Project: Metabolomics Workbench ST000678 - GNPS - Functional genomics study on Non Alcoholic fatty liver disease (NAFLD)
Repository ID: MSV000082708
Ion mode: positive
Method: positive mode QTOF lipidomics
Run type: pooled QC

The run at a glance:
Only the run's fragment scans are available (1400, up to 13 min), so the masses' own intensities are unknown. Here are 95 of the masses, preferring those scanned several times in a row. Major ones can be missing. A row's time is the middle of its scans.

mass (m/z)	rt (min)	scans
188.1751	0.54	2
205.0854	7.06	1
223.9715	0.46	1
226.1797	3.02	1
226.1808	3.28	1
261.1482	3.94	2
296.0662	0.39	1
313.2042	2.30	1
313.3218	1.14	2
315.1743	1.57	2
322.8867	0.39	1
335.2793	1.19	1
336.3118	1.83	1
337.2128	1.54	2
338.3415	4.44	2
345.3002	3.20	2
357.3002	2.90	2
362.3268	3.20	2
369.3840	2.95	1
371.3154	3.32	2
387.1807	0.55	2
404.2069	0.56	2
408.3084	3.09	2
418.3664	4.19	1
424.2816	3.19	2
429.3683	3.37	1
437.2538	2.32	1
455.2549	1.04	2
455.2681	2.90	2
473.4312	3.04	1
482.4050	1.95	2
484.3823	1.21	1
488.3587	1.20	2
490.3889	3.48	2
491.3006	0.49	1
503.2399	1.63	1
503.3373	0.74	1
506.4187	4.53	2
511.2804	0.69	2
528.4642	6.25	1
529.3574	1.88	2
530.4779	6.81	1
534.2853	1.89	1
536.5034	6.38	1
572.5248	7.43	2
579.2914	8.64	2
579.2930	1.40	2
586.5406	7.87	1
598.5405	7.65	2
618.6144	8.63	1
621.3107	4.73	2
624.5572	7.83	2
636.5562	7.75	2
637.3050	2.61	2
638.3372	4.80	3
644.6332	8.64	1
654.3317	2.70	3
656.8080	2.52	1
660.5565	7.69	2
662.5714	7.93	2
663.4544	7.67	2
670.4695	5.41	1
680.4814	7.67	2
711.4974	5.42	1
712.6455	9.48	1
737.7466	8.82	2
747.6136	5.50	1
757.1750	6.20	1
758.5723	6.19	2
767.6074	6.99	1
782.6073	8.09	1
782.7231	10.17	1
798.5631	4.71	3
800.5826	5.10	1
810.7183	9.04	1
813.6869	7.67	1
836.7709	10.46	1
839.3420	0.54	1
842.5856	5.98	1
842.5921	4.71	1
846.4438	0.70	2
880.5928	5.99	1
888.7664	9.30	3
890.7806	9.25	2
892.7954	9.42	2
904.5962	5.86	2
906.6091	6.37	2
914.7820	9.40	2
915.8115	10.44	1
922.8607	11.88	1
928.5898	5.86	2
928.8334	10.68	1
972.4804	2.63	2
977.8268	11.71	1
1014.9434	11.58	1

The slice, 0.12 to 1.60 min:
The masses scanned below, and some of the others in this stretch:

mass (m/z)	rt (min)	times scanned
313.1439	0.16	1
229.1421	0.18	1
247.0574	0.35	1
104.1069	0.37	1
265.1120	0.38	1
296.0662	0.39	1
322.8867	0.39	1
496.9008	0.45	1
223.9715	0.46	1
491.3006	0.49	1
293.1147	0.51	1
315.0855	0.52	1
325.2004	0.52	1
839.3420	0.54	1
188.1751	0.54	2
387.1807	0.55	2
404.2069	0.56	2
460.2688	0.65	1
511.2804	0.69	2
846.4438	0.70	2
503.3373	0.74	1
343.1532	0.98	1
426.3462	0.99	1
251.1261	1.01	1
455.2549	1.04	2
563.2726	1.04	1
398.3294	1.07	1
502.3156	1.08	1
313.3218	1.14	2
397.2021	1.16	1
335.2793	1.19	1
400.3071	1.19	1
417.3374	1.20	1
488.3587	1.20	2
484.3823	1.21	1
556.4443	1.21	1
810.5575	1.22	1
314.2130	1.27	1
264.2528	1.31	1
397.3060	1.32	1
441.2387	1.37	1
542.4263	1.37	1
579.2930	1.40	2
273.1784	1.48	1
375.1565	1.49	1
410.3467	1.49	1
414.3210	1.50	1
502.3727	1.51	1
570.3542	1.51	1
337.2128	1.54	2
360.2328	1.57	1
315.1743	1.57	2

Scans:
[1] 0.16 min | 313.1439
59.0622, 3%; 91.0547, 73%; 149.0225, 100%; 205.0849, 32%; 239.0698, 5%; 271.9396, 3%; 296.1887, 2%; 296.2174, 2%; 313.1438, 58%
The ion is C19H21O4+. Likely class: Benzene and substituted derivatives.
Peak assignments: m/z 91.0547 C7H7+; m/z 149.0225 C8H5O3+; m/z 205.0849 C12H13O3+; m/z 239.0698 C15H11O3+; m/z 313.1438 C19H21O4+ (precursor)

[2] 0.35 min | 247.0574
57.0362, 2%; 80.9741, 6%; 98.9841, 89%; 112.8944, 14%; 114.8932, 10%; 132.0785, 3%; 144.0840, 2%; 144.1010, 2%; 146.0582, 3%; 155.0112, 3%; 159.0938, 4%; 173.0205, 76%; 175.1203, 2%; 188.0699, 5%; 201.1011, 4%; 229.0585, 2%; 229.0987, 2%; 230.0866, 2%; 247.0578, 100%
Ion C6H16O8P+, likely [M+H]+ of C6H15O8P; structure open.
Peak assignments: m/z 80.9741 H2O3P+; m/z 98.9841 H4O4P+; m/z 173.0205 C3H10O6P+; m/z 247.0578 C6H16O8P+ (precursor)
Structure candidates for C6H15O8P [M+H]+, most likely first: glycero-3-phospho-(1'-glycerol), O=P(O)(OCC(O)CO)OCC(O)CO, p=50%; bis(1,3-dihydroxypropan-2-yl) hydrogen phosphate, O=P(O)(OC(CO)CO)OC(CO)CO, p=15%; other, p=35%

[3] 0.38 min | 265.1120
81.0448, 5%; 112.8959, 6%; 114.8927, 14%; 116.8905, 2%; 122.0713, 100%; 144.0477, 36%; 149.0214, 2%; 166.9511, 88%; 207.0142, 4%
The ion is C12H17N4OS+.
Peak assignments: m/z 81.0448 C4H5N2+; m/z 122.0713 C6H8N3+; m/z 144.0477 C6H10NOS+

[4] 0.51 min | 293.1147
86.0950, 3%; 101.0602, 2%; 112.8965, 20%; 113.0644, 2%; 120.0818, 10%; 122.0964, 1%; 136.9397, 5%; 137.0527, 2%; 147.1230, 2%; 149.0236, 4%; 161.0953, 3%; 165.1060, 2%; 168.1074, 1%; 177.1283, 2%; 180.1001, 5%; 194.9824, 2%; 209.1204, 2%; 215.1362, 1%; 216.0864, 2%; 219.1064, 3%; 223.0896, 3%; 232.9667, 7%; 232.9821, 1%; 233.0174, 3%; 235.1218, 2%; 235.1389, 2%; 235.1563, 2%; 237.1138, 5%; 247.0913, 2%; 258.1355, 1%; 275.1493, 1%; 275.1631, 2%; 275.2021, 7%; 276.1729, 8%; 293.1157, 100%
Low-mass fragments fit 122.0964 C8H12N+, 101.0602 C5H9O2+.

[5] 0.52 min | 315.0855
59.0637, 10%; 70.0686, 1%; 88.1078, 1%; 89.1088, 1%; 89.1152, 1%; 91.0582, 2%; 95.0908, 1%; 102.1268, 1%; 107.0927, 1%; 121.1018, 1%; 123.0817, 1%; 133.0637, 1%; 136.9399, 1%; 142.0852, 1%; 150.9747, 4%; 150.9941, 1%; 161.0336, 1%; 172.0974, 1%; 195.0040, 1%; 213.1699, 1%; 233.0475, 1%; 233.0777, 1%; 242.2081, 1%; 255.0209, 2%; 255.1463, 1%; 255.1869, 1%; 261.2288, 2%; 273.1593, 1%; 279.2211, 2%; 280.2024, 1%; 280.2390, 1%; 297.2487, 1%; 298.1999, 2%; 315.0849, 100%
Low-mass fragments fit 172.0974 C8H14NO3+, 121.1018 C9H13+.

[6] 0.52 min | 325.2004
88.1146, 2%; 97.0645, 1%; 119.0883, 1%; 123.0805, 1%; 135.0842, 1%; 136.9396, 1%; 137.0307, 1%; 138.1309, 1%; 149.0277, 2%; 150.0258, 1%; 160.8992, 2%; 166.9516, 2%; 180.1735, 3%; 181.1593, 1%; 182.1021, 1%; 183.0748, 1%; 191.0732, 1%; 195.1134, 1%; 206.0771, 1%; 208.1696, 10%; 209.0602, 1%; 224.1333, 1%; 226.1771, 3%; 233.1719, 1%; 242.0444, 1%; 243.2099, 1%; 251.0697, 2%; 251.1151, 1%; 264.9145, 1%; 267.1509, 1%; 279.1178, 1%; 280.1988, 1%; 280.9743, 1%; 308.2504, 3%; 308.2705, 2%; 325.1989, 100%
The ion is C14H30KN4O2+. Another ion of the same compound would help confirm this.

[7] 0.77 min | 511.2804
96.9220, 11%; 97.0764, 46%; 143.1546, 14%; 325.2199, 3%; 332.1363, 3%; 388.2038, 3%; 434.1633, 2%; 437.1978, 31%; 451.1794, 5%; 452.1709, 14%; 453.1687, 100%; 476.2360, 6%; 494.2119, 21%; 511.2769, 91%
Low-mass fragments fit 143.1546 C8H19N2+, 97.0764 C5H9N2+.

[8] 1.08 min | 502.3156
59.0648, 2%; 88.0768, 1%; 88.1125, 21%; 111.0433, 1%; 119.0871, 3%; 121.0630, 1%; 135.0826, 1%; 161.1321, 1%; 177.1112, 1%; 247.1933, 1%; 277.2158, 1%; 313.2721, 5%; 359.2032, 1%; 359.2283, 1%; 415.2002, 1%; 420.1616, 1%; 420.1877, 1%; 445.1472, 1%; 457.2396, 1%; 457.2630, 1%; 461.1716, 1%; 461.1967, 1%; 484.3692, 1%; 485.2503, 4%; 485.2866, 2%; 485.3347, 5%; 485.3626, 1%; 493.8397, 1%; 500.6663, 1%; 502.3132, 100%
Candidate ion formulas, none certain: C29H44NO6+ 0.71. Assuming C29H44NO6+: fragment formulas: 313.2721 C19H37O3+, 161.1321 C12H17+.

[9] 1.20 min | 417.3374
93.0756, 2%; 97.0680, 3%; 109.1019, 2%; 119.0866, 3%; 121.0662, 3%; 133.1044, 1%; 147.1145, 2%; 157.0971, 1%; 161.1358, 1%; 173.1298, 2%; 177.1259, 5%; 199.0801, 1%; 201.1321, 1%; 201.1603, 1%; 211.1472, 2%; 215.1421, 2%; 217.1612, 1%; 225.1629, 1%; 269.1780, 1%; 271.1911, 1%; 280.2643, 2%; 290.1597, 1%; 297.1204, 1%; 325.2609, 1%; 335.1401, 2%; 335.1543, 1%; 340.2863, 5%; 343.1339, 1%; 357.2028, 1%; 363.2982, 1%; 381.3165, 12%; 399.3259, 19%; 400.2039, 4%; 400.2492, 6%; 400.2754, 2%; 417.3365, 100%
The ion is C27H45O3+. Likely class: Steroids and steroid derivatives.
Peak assignments: m/z 109.1019 C8H13+; m/z 211.1472 C16H19+; m/z 215.1421 C15H19O+; m/z 225.1629 C17H21+; m/z 381.3165 C27H41O+; m/z 399.3259 C27H43O2+; m/z 417.3365 C27H45O3+ (precursor)
Structure candidates for C27H44O3 [M+H]+, most likely first: Calcitriol, C=C1C(=CC=C2CCCC3(C)C2CCC3C(C)CCCC(C)(C)O)CC(O)CC1O, p=34%; Secalciferol, C=C1CCC(O)CC1=CC=C1CCCC2(C)C1CCC2C(C)CCC(O)C(C)(C)O, p=18%; Tacalcitol, C=C1C(=CC=C2CCCC3(C)C2CCC3C(C)CCC(O)C(C)C)CC(O)CC1O, p=9%; 20S,24S-dihydroxycholecalciferol, C=C1CCC(O)CC1=CC=C1CCCC2(C)C1CCC2C(C)(O)CCC(O)C(C)C, p=5%; other, p=34%

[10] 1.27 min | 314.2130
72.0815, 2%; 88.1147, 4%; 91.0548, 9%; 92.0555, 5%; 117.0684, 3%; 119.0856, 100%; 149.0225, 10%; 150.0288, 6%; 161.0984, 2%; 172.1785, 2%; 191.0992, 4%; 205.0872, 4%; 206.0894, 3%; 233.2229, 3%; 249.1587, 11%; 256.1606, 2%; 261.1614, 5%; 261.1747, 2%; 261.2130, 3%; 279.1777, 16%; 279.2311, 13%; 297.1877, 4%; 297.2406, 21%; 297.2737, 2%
Low-mass fragments fit 119.0856 C9H11+, 91.0548 C7H7+.

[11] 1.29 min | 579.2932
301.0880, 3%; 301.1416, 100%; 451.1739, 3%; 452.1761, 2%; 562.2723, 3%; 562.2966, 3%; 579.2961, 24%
The ion is C32H44NaO8+.
Peak assignments: m/z 301.1416 C16H22NaO4+; m/z 579.2961 C32H44NaO8+ (precursor)

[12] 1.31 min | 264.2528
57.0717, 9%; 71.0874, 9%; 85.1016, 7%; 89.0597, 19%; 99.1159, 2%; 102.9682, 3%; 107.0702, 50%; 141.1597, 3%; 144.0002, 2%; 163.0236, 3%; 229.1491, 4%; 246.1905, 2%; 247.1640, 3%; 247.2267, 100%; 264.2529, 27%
Ion C14H34NO3+, likely [M+NH4]+ of C14H30O3; structure open.
Peak assignments: m/z 85.1016 C6H13+; m/z 107.0702 C4H11O3+; m/z 247.2267 C14H31O3+; m/z 264.2529 C14H34NO3+ (precursor)
Structure candidates for C14H30O3 [M+NH4]+, most likely first: 2-(2-decoxyethoxy)ethanol, CCCCCCCCCCOCCOCCO, p=42%; 2-[2-(8-methylnonoxy)ethoxy]ethanol, CC(C)CCCCCCCOCCOCCO, p=5%; 2-[2-(3-methylnonoxy)ethoxy]ethanol, CCCCCCC(C)CCOCCOCCO, p=4%; 2-[2-(7-methylnonoxy)ethoxy]ethanol, CCC(C)CCCCCCOCCOCCO, p=3%; other, p=46%

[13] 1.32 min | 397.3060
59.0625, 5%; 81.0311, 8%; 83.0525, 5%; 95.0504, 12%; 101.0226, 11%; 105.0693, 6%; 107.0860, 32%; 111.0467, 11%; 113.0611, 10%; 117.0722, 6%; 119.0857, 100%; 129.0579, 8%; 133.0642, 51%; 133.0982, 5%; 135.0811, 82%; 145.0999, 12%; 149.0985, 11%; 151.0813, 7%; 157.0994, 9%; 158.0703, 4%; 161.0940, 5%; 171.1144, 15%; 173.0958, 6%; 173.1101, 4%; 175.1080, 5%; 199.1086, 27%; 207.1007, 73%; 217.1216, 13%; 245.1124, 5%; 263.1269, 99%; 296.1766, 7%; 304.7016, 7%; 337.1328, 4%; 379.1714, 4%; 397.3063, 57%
Tentative composition C22H41N2O4+. Another ion of the same compound would help confirm this.
Peak assignments: m/z 101.0226 C4H5O3+; m/z 105.0693 C8H9+; m/z 107.0860 C8H11+; m/z 119.0857 C9H11+; m/z 133.0642 C9H9O+; m/z 135.0811 C9H11O+; m/z 173.0958 C12H13O+; m/z 175.1080 C7H15N2O3+; m/z 199.1086 C9H15N2O3+; m/z 207.1007 C12H15O3+; m/z 217.1216 C14H17O2+; m/z 397.3063 C22H41N2O4+ (precursor)

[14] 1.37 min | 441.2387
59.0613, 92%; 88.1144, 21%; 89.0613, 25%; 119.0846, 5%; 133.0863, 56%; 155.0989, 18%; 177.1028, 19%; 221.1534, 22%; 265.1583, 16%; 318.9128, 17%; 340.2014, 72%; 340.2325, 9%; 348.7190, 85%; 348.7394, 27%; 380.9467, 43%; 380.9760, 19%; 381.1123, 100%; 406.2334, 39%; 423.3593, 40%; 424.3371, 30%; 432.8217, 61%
Low-mass fragments fit 133.0863 C6H13O3+, 119.0846 C9H11+. Often a marker: 133.0863 (polyethylene glycol unit); isomers are possible.

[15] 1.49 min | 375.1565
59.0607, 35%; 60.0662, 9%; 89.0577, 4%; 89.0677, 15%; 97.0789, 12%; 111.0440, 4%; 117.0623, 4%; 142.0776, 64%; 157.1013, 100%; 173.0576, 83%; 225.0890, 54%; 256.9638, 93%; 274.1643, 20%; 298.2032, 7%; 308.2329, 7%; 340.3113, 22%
Low-mass fragments fit 157.1013 C12H13+, 59.0607 C2H7N2+.

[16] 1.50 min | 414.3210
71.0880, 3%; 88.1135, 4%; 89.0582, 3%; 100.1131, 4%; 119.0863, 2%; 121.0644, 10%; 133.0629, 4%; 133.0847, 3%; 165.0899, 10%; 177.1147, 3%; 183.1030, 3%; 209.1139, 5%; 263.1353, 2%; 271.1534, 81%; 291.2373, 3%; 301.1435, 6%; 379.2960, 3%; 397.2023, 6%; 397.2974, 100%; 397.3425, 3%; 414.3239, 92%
The ion is C23H44NO5+. This scan alone may not settle the call.

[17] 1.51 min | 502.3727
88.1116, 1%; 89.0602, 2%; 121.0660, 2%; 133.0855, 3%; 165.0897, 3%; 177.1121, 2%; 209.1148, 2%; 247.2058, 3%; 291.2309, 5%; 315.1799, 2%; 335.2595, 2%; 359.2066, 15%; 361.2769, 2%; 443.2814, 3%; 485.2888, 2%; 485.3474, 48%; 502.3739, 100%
Ion C27H52NO7+, likely [M+NH4]+ of C27H48O7; structure open.
Peak assignments: m/z 247.2058 C17H27O+; m/z 315.1799 C16H27O6+; m/z 359.2066 C18H31O7+; m/z 485.3474 C27H49O7+; m/z 502.3739 C27H52NO7+ (precursor)
Structure candidates for C27H48O7 [M+NH4]+, most likely first: CCCCCCC(C)(C)c1ccc(OCCOCCOCCOCCOCCOCCO)cc1, p=13%; CCCCCCCCCc1ccc(OCCOCCOCCOCCOCCOCCO)cc1, p=12%; other, p=75%

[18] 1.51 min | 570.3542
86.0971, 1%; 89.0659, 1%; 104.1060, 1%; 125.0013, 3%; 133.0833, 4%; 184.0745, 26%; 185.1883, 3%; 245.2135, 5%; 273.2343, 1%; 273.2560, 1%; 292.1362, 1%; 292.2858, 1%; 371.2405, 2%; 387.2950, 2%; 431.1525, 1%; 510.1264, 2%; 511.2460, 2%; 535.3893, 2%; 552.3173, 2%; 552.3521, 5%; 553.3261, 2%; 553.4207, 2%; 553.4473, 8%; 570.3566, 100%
Fragments are those of a lysophosphatidylcholine. Mass fits LPC 22:5, C30H52NO7P, as [M+H]+.
Peak assignments: m/z 245.2135 C17H27N+•; m/z 553.3261 C30H50O7P+; m/z 570.3566 C30H53NO7P+ (precursor)

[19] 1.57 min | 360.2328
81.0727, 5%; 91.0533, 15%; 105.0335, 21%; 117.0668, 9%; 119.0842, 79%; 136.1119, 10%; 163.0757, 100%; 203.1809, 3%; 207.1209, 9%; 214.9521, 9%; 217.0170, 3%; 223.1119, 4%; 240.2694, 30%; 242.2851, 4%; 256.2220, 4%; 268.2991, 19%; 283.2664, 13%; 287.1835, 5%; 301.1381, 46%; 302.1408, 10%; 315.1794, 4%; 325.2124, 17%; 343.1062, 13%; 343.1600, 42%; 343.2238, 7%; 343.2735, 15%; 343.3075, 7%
Low-mass fragments fit 136.1119 C9H14N+, 91.0533 C7H7+. Often a marker: 91.0533 (benzyl or tropylium); isomers are possible.

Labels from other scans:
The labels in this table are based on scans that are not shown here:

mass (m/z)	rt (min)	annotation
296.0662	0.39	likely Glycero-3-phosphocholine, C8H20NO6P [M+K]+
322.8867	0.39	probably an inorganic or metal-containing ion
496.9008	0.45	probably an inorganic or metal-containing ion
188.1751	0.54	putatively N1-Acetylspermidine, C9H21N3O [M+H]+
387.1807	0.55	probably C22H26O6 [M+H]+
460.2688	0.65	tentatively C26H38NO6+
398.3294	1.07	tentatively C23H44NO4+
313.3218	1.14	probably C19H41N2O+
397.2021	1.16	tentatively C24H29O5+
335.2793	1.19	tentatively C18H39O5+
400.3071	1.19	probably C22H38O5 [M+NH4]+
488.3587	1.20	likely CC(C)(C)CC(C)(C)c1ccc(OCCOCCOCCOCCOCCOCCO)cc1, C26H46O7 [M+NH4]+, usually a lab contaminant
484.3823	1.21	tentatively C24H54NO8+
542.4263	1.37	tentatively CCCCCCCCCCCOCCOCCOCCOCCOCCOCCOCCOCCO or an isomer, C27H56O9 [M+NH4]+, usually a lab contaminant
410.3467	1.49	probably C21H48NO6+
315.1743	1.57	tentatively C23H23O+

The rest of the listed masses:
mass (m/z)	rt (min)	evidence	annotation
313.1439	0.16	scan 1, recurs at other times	C19H21O4+ (perhaps background, or a peak's tail)
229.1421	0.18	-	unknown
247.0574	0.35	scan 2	probably C6H15O8P [M+H]+
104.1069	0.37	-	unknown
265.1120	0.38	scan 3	C12H17N4OS+
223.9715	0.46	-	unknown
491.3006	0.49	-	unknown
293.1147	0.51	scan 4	unknown
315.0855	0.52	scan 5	unknown
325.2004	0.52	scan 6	probably C14H30KN4O2+
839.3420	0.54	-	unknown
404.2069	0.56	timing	probably [M+NH4]+ of the molecule that gives 387.1807 (C22H26O6)
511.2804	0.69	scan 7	unknown
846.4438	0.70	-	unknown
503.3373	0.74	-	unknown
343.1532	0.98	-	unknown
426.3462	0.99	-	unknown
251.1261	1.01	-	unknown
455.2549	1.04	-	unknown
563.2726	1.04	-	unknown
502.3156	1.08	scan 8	unknown
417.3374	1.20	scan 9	C27H45O3+
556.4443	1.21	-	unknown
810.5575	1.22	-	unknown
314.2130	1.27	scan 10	unknown
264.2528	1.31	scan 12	probably C14H30O3 [M+NH4]+
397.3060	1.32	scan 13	tentatively C22H41N2O4+
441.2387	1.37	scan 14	unknown
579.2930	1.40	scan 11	C32H44NaO8+
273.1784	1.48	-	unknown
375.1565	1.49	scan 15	unknown
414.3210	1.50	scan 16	probably C23H44NO5+
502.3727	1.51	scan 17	probably C27H48O7 [M+NH4]+
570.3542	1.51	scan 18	LPC 22:5, C30H52NO7P [M+H]+
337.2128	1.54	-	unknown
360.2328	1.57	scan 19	unknown

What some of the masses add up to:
- At 0.55 min, 2 masses probably come from one molecule, C22H26O6: 387.1807 [M+H]+ and 404.2069 [M+NH4]+.